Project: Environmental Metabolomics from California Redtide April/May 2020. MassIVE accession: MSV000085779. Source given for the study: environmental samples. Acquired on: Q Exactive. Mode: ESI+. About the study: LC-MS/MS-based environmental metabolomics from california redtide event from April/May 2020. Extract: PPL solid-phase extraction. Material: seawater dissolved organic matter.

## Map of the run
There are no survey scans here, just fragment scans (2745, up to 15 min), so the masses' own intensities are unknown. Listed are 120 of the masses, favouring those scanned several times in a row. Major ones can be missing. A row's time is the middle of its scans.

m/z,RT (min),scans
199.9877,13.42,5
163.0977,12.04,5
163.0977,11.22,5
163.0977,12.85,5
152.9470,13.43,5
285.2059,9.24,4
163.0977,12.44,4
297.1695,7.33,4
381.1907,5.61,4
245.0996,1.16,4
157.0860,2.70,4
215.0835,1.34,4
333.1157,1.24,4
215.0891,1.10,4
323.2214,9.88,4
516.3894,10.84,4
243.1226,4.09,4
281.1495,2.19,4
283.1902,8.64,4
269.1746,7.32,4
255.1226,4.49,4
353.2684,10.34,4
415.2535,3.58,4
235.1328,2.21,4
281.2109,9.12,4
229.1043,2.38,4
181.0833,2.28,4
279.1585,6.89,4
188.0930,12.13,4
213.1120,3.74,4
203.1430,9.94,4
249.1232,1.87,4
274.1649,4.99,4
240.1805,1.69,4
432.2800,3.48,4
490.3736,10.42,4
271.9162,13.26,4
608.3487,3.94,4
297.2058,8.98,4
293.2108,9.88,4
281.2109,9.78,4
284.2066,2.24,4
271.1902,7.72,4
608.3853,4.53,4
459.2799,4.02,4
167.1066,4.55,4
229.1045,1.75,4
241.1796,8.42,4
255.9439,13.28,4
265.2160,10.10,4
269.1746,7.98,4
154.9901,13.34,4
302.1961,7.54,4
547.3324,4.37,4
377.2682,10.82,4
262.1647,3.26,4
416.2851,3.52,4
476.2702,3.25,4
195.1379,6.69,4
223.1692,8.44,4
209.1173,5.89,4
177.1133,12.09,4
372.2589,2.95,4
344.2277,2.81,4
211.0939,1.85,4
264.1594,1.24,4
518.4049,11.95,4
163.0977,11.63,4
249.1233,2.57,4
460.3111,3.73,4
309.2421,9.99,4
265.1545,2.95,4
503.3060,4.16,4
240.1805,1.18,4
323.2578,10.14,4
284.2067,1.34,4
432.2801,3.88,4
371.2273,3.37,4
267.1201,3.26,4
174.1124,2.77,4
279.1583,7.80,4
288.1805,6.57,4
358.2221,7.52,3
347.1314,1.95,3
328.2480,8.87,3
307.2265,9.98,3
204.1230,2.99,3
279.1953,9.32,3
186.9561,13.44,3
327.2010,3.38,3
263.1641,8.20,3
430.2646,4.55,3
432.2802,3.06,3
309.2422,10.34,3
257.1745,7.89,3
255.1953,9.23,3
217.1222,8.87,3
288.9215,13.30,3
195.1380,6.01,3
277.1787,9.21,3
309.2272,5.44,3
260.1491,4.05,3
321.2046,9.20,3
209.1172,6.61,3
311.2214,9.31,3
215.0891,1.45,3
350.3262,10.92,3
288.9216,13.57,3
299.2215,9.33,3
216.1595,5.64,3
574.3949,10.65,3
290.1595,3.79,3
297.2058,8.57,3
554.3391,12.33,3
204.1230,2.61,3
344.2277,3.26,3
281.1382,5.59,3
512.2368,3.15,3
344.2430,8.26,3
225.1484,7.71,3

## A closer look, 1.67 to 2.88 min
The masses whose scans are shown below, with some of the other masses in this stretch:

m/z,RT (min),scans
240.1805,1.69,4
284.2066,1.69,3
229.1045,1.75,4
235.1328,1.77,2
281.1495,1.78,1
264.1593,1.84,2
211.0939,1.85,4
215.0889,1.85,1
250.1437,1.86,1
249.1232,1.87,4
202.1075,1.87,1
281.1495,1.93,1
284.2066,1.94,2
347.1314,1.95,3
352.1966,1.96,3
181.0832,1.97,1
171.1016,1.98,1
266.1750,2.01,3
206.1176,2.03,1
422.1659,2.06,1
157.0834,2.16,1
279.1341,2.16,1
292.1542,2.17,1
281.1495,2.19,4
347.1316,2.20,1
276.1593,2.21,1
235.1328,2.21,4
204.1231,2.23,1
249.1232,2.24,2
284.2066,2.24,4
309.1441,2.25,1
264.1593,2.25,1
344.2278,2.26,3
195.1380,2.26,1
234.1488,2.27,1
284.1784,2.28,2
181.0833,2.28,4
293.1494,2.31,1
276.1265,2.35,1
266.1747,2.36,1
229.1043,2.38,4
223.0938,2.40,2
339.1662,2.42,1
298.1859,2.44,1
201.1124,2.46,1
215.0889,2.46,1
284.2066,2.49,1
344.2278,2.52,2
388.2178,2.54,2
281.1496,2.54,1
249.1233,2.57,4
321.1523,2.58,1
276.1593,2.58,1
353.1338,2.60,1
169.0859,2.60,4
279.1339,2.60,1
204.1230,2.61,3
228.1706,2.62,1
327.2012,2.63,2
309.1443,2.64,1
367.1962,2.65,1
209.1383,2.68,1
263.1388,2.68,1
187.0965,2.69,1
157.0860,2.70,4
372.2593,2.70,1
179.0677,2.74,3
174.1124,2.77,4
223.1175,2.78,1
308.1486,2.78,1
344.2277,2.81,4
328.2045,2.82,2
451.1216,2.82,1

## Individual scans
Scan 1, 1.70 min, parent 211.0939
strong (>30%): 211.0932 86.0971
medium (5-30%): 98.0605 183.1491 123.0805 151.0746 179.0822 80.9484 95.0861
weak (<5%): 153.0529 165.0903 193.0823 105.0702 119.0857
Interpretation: Small ions: 95.0861 C7H11+. No formula scored well. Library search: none.

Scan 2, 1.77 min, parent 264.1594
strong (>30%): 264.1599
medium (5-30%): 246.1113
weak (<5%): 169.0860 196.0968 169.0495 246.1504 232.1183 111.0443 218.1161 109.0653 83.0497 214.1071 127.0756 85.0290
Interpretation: Tentative composition C15H22NO3+. Confidence 0.77.
Assigned peaks:
- 83.0497 C5H7O+
- 85.0290 C4H5O2+
- 109.0653 C7H9O+
- 111.0443 C6H7O2+
- 127.0756 C7H11O2+
- 169.0860 C9H13O3+
- 196.0968 C10H14NO3+
- 246.1504 C15H20NO2+
- 264.1599 C15H22NO3+ (precursor)

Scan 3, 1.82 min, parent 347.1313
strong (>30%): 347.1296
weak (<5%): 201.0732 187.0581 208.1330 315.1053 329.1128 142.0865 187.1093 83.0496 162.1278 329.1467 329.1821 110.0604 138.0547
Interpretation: Precursor loses CH4O to 315.1053, C6H10O4 to 201.0732. Small ions: 142.0865 C7H12NO2+, 110.0604 C6H8NO+, 83.0496 C5H7O+. No formula scored well. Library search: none.

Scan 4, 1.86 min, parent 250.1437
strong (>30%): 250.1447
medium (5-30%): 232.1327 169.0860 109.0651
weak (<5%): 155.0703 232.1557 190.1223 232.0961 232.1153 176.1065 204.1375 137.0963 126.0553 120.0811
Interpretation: Composition C14H20NO3+; not identified further. Confidence 0.98.
Assigned peaks:
- 109.0651 C7H9O+
- 120.0811 C8H10N+
- 126.0553 C6H8NO2+
- 155.0703 C8H11O3+
- 169.0860 C9H13O3+
- 176.1065 C11H14NO+
- 190.1223 C12H16NO+
- 250.1447 C14H20NO3+ (precursor)

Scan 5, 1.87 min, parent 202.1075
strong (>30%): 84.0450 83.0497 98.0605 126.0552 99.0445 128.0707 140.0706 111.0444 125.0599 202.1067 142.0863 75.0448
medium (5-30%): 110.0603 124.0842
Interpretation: Composition C9H16NO4+; not identified further. Confidence 1.00.
Assigned peaks:
- 75.0448 C3H7O2+
- 83.0497 C5H7O+
- 84.0450 C4H6NO+
- 98.0605 C5H8NO+
- 99.0445 C5H7O2+
- 110.0603 C6H8NO+
- 111.0444 C6H7O2+
- 125.0599 C7H9O2+
- 126.0552 C6H8NO2+
- 128.0707 C6H10NO2+
- 140.0706 C7H10NO2+
- 142.0863 C7H12NO2+
- 202.1067 C9H16NO4+ (precursor)

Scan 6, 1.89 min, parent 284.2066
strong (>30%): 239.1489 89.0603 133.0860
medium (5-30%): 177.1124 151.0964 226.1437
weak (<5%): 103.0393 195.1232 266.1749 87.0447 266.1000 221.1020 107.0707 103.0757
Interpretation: [M+NH4]+ of C12H26O6; best candidate, uncertain: 3,6,9,12,15-Pentaoxaheptadecan-1-ol, CCOCCOCCOCCOCCOCCO. Confidence 0.54. Likely class: Organooxygen compounds.
Structure candidates for C12H26O6 [M+NH4]+, most likely first:
- 3,6,9,12,15-Pentaoxaheptadecan-1-ol, CCOCCOCCOCCOCCOCCO (54%)
- none of these (46%)
Assigned peaks:
- 89.0603 C4H9O2+
- 151.0964 C6H15O4+
- 239.1489 C10H23O6+

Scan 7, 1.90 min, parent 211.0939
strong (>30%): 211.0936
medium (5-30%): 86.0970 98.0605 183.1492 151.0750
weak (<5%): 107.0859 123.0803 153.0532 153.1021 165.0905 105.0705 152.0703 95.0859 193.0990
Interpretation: Small ions: 95.0859 C7H11+. No formula scored well. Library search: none.

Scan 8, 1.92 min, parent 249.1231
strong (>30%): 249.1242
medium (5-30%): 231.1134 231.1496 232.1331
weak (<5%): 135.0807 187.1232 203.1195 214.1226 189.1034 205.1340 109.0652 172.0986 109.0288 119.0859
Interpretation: Composition C13H17N2O3+; not identified further. Confidence 0.92.
Assigned peaks:
- 109.0288 C6H5O2+
- 109.0652 C7H9O+
- 119.0859 C9H11+
- 187.1232 C12H15N2+
- 189.1034 C11H13N2O+
- 203.1195 C12H15N2O+
- 205.1340 C12H17N2O+
- 231.1134 C13H15N2O2+
- 249.1242 C13H17N2O3+ (precursor)

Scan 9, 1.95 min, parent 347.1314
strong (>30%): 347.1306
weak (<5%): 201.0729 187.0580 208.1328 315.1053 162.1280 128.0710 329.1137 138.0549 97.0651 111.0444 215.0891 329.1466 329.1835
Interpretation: Precursor loses CH4O to 315.1053, C5H8O4 to 215.0891. Small ions: 138.0549 C7H8NO2+, 128.0710 C6H10NO2+, 111.0444 C6H7O2+, 97.0651 C6H9O+. No formula scored well. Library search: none.

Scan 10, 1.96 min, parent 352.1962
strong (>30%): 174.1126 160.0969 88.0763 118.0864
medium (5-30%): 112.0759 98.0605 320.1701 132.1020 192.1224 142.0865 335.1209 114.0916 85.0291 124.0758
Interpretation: Ion C15H30NO8+, likely [M+H]+ of C15H29NO8; structure open. Confidence 0.97. Likely class: Organooxygen compounds.
Assigned peaks:
- 85.0291 C4H5O2+
- 88.0763 C4H10NO+
- 98.0605 C5H8NO+
- 112.0759 C6H10NO+
- 114.0916 C6H12NO+
- 118.0864 C5H12NO2+
- 124.0758 C7H10NO+
- 132.1020 C6H14NO2+
- 142.0865 C7H12NO2+
- 160.0969 C7H14NO3+
- 174.1126 C8H16NO3+

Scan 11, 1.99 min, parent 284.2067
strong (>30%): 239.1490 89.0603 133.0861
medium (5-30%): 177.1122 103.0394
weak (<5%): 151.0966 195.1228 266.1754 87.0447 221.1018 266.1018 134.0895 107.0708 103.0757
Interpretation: [M+NH4]+ of C12H26O6; best candidate, uncertain: 3,6,9,12,15-Pentaoxaheptadecan-1-ol, CCOCCOCCOCCOCCOCCO. Confidence 0.55. Likely class: Organooxygen compounds.
Structure candidates for C12H26O6 [M+NH4]+, most likely first:
- 3,6,9,12,15-Pentaoxaheptadecan-1-ol, CCOCCOCCOCCOCCOCCO (55%)
- none of these (45%)
Assigned peaks:
- 89.0603 C4H9O2+
- 103.0394 C4H7O3+
- 151.0966 C6H15O4+
- 195.1228 C8H19O5+
- 239.1490 C10H23O6+

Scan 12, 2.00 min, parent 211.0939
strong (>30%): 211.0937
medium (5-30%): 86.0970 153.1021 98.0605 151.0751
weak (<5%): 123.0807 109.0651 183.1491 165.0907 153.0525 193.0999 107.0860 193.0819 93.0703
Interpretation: No formula scored well. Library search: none.

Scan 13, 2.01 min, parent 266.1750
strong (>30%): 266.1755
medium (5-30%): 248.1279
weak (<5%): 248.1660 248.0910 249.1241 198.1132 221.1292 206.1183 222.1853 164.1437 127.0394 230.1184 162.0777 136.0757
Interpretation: Composition C15H24NO3+; not identified further. Confidence 0.96.
Assigned peaks:
- 127.0394 C6H7O3+
- 136.0757 C8H10NO+
- 164.1437 C11H18N+
- 198.1132 C10H16NO3+
- 206.1183 C12H16NO2+
- 222.1853 C14H24NO+
- 248.1660 C15H22NO2+
- 266.1755 C15H24NO3+ (precursor)

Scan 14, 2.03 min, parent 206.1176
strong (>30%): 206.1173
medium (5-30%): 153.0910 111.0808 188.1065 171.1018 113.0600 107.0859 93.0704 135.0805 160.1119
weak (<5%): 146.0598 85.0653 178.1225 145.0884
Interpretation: Tentative composition C12H16NO2+. Confidence 0.83.
Assigned peaks:
- 85.0653 C5H9O+
- 93.0704 C7H9+
- 107.0859 C8H11+
- 111.0808 C7H11O+
- 113.0600 C6H9O2+
- 145.0884 C10H11N+•
- 146.0598 C9H8NO+
- 153.0910 C9H13O2+
- 160.1119 C11H14N+
- 178.1225 C11H16NO+
- 206.1173 C12H16NO2+ (precursor)

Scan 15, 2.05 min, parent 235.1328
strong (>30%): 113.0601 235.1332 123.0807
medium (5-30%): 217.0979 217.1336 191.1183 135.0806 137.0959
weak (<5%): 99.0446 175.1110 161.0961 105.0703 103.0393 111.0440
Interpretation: Ion C14H19O3+, likely [M+H]+ of C14H18O3; structure open. Confidence 0.79.
Assigned peaks:
- 99.0446 C5H7O2+
- 113.0601 C6H9O2+
- 235.1332 C14H19O3+ (precursor)

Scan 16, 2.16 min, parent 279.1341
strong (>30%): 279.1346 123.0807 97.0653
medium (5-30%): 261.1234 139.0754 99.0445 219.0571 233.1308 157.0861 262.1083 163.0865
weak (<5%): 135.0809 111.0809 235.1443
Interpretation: Ion C14H19N2O4+, likely [M+H]+ of C14H18N2O4; structure open. Confidence 0.82.
Assigned peaks:
- 97.0653 C6H9O+
- 99.0445 C5H7O2+
- 111.0809 C7H11O+
- 139.0754 C8H11O2+
- 157.0861 C8H13O3+
- 163.0865 C9H11N2O+
- 235.1443 C13H19N2O2+
- 261.1234 C14H17N2O3+
- 262.1083 C14H16NO4+
- 279.1346 C14H19N2O4+ (precursor)

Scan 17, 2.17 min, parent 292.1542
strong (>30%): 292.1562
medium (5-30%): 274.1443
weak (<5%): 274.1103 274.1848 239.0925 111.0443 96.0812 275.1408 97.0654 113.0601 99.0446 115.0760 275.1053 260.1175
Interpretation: Ion C16H22NO4+, likely [M+H]+ of C16H21NO4; structure open. Confidence 0.78.
Structure candidates for C16H21NO4 [M+H]+, most likely first:
- COc1ccc(NC(=O)CC2(CC(=O)O)CCCC2)cc1 (14%)
- 4-cyano-4-(3,4-dimethoxyphenyl)-5-methylhexanoic acid, COc1ccc(C(C#N)(CCC(=O)O)C(C)C)cc1OC (11%)
- none of these (75%)
Assigned peaks:
- 96.0812 C6H10N+
- 97.0654 C6H9O+
- 99.0446 C5H7O2+
- 111.0443 C6H7O2+
- 113.0601 C6H9O2+
- 115.0760 C6H11O2+
- 274.1443 C16H20NO3+
- 292.1562 C16H22NO4+ (precursor)

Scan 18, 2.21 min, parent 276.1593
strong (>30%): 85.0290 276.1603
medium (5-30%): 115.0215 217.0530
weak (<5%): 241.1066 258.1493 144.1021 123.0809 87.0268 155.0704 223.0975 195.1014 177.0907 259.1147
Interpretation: Tentative composition C16H22NO3+. Confidence 0.81.
Assigned peaks:
- 85.0290 C4H5O2+
- 276.1603 C16H22NO3+ (precursor)

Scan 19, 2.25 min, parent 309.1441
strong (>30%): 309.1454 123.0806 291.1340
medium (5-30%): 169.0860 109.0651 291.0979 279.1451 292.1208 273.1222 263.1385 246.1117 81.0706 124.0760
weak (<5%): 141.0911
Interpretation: Composition C15H21N2O5+; not identified further. Confidence 0.99.
Assigned peaks:
- 81.0706 C6H9+
- 109.0651 C7H9O+
- 124.0760 C7H10NO+
- 141.0911 C8H13O2+
- 169.0860 C9H13O3+
- 291.1340 C15H19N2O4+
- 309.1454 C15H21N2O5+ (precursor)

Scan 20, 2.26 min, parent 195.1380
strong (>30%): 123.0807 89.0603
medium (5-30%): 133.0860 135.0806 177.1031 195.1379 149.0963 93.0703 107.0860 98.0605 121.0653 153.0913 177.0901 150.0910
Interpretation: Ion C12H19O2+, likely [M+H]+ of C12H18O2; structure open. Confidence 0.77.
Assigned peaks:
- 93.0703 C7H9+
- 107.0860 C8H11+
- 121.0653 C8H9O+
- 153.0913 C9H13O2+
- 195.1379 C12H19O2+ (precursor)

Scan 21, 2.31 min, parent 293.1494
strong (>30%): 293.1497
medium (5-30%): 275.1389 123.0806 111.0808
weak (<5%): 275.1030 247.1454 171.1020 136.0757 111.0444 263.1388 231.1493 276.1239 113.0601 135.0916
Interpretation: Ion C15H21N2O4+, likely [M+H]+ of C15H20N2O4; structure open. Confidence 0.82.
Structure candidates for C15H20N2O4 [M+H]+, most likely first:
- Epiderstatin, CC1CC(C)C(O)=NC1=CC(=O)CC1CC(=O)N=C(O)C1 (14%)
- none of these (86%)
Assigned peaks:
- 111.0444 C6H7O2+
- 111.0808 C7H11O+
- 113.0601 C6H9O2+
- 136.0757 C8H10NO+
- 171.1020 C9H15O3+
- 231.1493 C14H19N2O+
- 247.1454 C14H19N2O2+
- 275.1389 C15H19N2O3+
- 276.1239 C15H18NO4+
- 293.1497 C15H21N2O4+ (precursor)

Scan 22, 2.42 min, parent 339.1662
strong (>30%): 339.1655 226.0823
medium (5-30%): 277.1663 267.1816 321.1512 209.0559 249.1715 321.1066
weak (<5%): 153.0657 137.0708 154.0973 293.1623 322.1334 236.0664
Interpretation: Tentative composition C15H23N4O5+. Confidence 0.81.
Assigned peaks:
- 137.0708 C7H9N2O+
- 153.0657 C7H9N2O2+
- 154.0973 C7H12N3O+
- 209.0559 C9H9N2O4+
- 226.0823 C9H12N3O4+
- 236.0664 C10H10N3O4+
- 249.1715 C13H21N4O+
- 267.1816 C13H23N4O2+
- 277.1663 C14H21N4O2+
- 293.1623 C14H21N4O3+
- 339.1655 C15H23N4O5+ (precursor)

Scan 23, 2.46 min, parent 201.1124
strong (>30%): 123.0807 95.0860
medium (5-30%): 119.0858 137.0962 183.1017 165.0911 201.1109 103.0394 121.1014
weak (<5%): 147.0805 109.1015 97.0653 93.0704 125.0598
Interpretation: Composition C10H17O4+; not identified further. Confidence 0.99.
Assigned peaks:
- 95.0860 C7H11+
- 103.0394 C4H7O3+
- 119.0858 C9H11+
- 165.0911 C10H13O2+
- 183.1017 C10H15O3+
- 201.1109 C10H17O4+ (precursor)

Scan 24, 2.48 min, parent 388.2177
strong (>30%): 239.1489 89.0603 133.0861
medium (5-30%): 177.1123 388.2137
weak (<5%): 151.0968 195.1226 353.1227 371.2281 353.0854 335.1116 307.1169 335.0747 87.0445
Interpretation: Ion C15H34NO10+, likely [M+NH4]+ of C15H30O10; structure open. Confidence 0.95.
Assigned peaks:
- 89.0603 C4H9O2+
- 151.0968 C6H15O4+
- 177.1123 C8H17O4+
- 195.1226 C8H19O5+
- 239.1489 C10H23O6+

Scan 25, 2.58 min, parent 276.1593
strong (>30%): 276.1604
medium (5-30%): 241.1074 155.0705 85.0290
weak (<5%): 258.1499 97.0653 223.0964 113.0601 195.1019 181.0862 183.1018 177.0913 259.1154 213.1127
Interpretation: Ion C16H22NO3+, likely [M+H]+ of C16H21NO3; structure open. Confidence 0.72.
Structure candidates for C16H21NO3 [M+H]+, most likely first:
- O=C1CC2=C(CCCN3CCC4=CCC(O)CC423)CO1 (15%)
- Annotine, CC12CC34C5CCCN3CC=CC4(O)C1CC5OC2=O (12%)
- Annotinine, CC1CC23C4CCCN2CC2OC2C13C1CC4OC1=O (9%)
- CCCC12C3CCCN1C=CC(=O)C2C1CC3OC1=O (4%)
- none of these (60%)
Assigned peaks:
- 85.0290 C4H5O2+
- 97.0653 C6H9O+
- 113.0601 C6H9O2+
- 155.0705 C8H11O3+
- 177.0913 C11H13O2+
- 181.0862 C10H13O3+
- 183.1018 C10H15O3+
- 195.1019 C11H15O3+
- 258.1499 C16H20NO2+
- 276.1604 C16H22NO3+ (precursor)

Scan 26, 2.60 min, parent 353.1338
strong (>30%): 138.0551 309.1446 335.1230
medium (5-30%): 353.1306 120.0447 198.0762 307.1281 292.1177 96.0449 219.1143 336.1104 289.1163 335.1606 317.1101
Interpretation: Composition C16H21N2O7+; not identified further. Confidence 0.99.
Assigned peaks:
- 96.0449 C5H6NO+
- 120.0447 C7H6NO+
- 138.0551 C7H8NO2+
- 198.0762 C9H12NO4+
- 219.1143 C12H15N2O2+
- 309.1446 C15H21N2O5+

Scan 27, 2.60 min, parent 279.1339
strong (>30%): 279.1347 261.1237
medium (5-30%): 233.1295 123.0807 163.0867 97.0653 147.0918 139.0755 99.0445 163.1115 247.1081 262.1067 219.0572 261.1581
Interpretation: Composition C14H19N2O4+; not identified further. Confidence 0.95.
Assigned peaks:
- 97.0653 C6H9O+
- 99.0445 C5H7O2+
- 139.0755 C8H11O2+
- 147.0918 C9H11N2+
- 163.0867 C9H11N2O+
- 163.1115 C11H15O+
- 233.1295 C13H17N2O2+
- 247.1081 C13H15N2O3+
- 261.1237 C14H17N2O3+
- 279.1347 C14H19N2O4+ (precursor)

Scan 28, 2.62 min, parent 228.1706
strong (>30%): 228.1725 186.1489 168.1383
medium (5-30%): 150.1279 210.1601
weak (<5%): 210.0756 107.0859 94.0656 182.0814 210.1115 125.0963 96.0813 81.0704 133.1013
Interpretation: Tentative composition C11H22N3O2+. Confidence 0.80.
Assigned peaks:
- 150.1279 C10H16N+
- 168.1383 C10H18NO+
- 186.1489 C10H20NO2+
- 210.1601 C11H20N3O+
- 228.1725 C11H22N3O2+ (precursor)

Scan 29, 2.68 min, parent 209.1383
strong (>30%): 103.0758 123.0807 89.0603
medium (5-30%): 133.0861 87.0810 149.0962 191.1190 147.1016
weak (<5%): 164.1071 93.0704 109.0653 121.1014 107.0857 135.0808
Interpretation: Ion C9H21O5+, likely [M+H]+ of C9H20O5; structure open. Confidence 0.97.
Structure candidates for C9H20O5 [M+H]+, most likely first:
- COCCOCCOCCOCCO (30%)
- none of these (70%)
Assigned peaks:
- 87.0810 C5H11O+
- 89.0603 C4H9O2+
- 93.0704 C7H9+
- 103.0758 C5H11O2+
- 109.0653 C7H9O+
- 147.1016 C7H15O3+

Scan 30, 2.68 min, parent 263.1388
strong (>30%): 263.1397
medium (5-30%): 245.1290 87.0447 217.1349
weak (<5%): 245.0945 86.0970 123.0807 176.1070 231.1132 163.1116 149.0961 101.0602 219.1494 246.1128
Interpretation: Composition C14H19N2O3+; not identified further. Confidence 0.99.
Assigned peaks:
- 86.0970 C5H12N+
- 87.0447 C4H7O2+
- 101.0602 C5H9O2+
- 163.1116 C11H15O+
- 176.1070 C11H14NO+
- 217.1349 C13H17N2O+
- 219.1494 C13H19N2O+
- 231.1132 C13H15N2O2+
- 245.1290 C14H17N2O2+
- 246.1128 C14H16NO3+
- 263.1397 C14H19N2O3+ (precursor)

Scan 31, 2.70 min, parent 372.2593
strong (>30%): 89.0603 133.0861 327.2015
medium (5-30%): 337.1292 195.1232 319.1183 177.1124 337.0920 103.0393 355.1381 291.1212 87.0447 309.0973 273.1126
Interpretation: Ion C16H38NO8+, likely [M+NH4]+ of C16H34O8; structure open. Confidence 0.92. Likely class: Organooxygen compounds.
Structure candidates for C16H34O8 [M+NH4]+, most likely first:
- CCOCCOCCOCCOCCOCCOCCOCCO (20%)
- none of these (80%)
Assigned peaks:
- 87.0447 C4H7O2+
- 89.0603 C4H9O2+
- 103.0393 C4H7O3+
- 177.1124 C8H17O4+
- 195.1232 C8H19O5+
- 327.2015 C14H31O8+

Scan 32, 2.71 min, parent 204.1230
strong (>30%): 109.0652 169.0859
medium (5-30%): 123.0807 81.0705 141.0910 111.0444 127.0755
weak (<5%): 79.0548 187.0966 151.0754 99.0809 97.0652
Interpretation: Composition C9H18NO4+; not identified further. Confidence 1.00. Likely class: Lactones.
Assigned peaks:
- 81.0705 C6H9+
- 109.0652 C7H9O+
- 111.0444 C6H7O2+
- 127.0755 C7H11O2+
- 141.0910 C8H13O2+
- 169.0859 C9H13O3+

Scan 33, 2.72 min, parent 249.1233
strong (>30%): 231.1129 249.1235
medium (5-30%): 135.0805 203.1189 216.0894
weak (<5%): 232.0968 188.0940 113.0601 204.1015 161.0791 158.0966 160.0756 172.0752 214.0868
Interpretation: Ion C13H17N2O3+, likely [M+H]+ of C13H16N2O3; structure open. Confidence 0.72.
Structure candidates for C13H16N2O3 [M+H]+, most likely first:
- CC1=C(N2CC2)C(=O)C(CCO)=C(N2CC2)C1=O (7%)
- Cc1c(CO)c2c(n1C)C(=O)C=C(N(C)C)C2=O (7%)
- none of these (86%)
Assigned peaks:
- 203.1189 C12H15N2O+
- 231.1129 C13H15N2O2+
- 232.0968 C13H14NO3+
- 249.1235 C13H17N2O3+ (precursor)

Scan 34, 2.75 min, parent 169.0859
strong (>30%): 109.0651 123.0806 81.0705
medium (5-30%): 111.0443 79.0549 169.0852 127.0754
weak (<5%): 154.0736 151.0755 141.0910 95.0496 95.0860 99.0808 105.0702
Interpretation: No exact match. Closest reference: Vanylglycol, COc1cc(C(O)CO)ccc1O ([M+H-H2O]+ 167.0703), shifted by +2.0157 (+H2). That gives C9H13O3+. The formula is firmer than the structure.
Assigned peaks:
- 79.0549 C6H7+
- 81.0705 C6H9+
- 95.0496 C6H7O+
- 109.0651 C7H9O+
- 111.0443 C6H7O2+
- 127.0754 C7H11O2+
- 151.0755 C9H11O2+
- 169.0852 C9H13O3+ (precursor)

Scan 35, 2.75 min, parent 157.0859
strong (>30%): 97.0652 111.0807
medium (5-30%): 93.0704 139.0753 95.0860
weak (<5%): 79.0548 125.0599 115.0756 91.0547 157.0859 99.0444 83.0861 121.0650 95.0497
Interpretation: Composition C8H13O3+; not identified further. Confidence 1.00. Likely class: Lactones.
Assigned peaks:
- 93.0704 C7H9+
- 95.0860 C7H11+
- 97.0652 C6H9O+
- 111.0807 C7H11O+
- 139.0753 C8H11O2+
- 157.0859 C8H13O3+ (precursor)

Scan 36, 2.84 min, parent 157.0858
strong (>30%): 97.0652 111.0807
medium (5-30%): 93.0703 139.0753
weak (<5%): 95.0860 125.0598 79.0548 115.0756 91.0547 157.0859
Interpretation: Composition C8H13O3+; not identified further. Confidence 1.00. Likely class: Lactones.
Assigned peaks:
- 93.0703 C7H9+
- 95.0860 C7H11+
- 97.0652 C6H9O+
- 111.0807 C7H11O+
- 139.0753 C8H11O2+
- 157.0859 C8H13O3+ (precursor)

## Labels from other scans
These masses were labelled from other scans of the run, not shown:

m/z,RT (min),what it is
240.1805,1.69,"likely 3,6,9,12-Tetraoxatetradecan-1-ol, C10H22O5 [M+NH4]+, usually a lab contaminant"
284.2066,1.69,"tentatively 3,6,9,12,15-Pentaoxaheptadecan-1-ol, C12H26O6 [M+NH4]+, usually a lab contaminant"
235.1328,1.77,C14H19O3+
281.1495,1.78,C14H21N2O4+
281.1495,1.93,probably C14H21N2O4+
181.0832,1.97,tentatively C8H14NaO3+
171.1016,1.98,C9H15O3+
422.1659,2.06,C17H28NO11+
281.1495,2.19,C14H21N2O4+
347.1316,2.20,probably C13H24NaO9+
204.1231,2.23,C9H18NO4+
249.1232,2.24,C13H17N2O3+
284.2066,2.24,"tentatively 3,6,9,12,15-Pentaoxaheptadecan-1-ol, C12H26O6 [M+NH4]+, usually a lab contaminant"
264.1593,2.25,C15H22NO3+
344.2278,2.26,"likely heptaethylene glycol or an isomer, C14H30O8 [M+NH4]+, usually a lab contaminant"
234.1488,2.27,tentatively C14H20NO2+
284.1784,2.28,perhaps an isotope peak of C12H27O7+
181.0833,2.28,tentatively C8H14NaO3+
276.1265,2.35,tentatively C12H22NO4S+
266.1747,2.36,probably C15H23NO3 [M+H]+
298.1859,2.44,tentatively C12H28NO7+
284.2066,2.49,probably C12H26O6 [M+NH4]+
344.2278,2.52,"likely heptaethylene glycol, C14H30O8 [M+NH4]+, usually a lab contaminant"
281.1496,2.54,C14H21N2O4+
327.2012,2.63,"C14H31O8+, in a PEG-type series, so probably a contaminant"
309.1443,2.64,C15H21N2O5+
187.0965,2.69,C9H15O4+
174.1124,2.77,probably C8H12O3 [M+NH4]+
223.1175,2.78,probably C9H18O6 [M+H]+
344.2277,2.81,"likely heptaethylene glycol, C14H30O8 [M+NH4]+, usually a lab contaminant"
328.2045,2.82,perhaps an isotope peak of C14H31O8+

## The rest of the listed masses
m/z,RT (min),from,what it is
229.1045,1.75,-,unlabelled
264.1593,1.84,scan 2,tentatively C15H22NO3+
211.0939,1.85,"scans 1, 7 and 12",unlabelled
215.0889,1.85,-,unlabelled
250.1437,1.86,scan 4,C14H20NO3+
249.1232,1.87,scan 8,C13H17N2O3+
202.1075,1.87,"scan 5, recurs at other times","C9H16NO4+ (perhaps background, or a peak's tail)"
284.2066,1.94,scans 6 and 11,"tentatively 3,6,9,12,15-Pentaoxaheptadecan-1-ol, C12H26O6 [M+NH4]+, usually a lab contaminant"
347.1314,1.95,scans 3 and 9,unlabelled
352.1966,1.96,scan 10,probably C15H29NO8 [M+H]+
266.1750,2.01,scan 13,C15H24NO3+
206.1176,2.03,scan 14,tentatively C12H16NO2+
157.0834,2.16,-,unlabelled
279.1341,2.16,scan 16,probably C14H18N2O4 [M+H]+
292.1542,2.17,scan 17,probably C16H21NO4 [M+H]+
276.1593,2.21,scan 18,tentatively C16H22NO3+
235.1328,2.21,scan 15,probably C14H18O3 [M+H]+
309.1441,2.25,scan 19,C15H21N2O5+
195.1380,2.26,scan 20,probably C12H18O2 [M+H]+
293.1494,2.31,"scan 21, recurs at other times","probably C15H20N2O4 [M+H]+ (perhaps background, or a peak's tail)"
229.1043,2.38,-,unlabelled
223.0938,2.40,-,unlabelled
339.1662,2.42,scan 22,tentatively C15H23N4O5+
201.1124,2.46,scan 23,C10H17O4+
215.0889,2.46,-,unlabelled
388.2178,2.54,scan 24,probably C15H30O10 [M+NH4]+
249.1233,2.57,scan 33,probably C13H16N2O3 [M+H]+
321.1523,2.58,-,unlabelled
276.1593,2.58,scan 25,probably C16H21NO3 [M+H]+
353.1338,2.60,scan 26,C16H21N2O7+
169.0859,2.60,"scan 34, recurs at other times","C9H13O3+ (perhaps background, or a peak's tail)"
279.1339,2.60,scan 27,C14H19N2O4+
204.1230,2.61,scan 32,C9H18NO4+
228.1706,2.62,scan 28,tentatively C11H22N3O2+
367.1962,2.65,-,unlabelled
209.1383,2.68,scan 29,probably C9H20O5 [M+H]+
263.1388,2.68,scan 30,C14H19N2O3+
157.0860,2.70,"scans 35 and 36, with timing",probably [M+H]+ of the molecule that gives 174.1124 (C8H12O3)
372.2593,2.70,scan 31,probably C16H34O8 [M+NH4]+
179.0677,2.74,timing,probably [M+Na]+ of the molecule that gives 174.1124 (C8H12O3)
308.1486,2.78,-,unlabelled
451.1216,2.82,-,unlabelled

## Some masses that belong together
- At 2.77 min, 3 masses probably come from one molecule, C8H12O3: 174.1124 [M+NH4]+, 157.0860 [M+H]+ and 179.0677 [M+Na]+.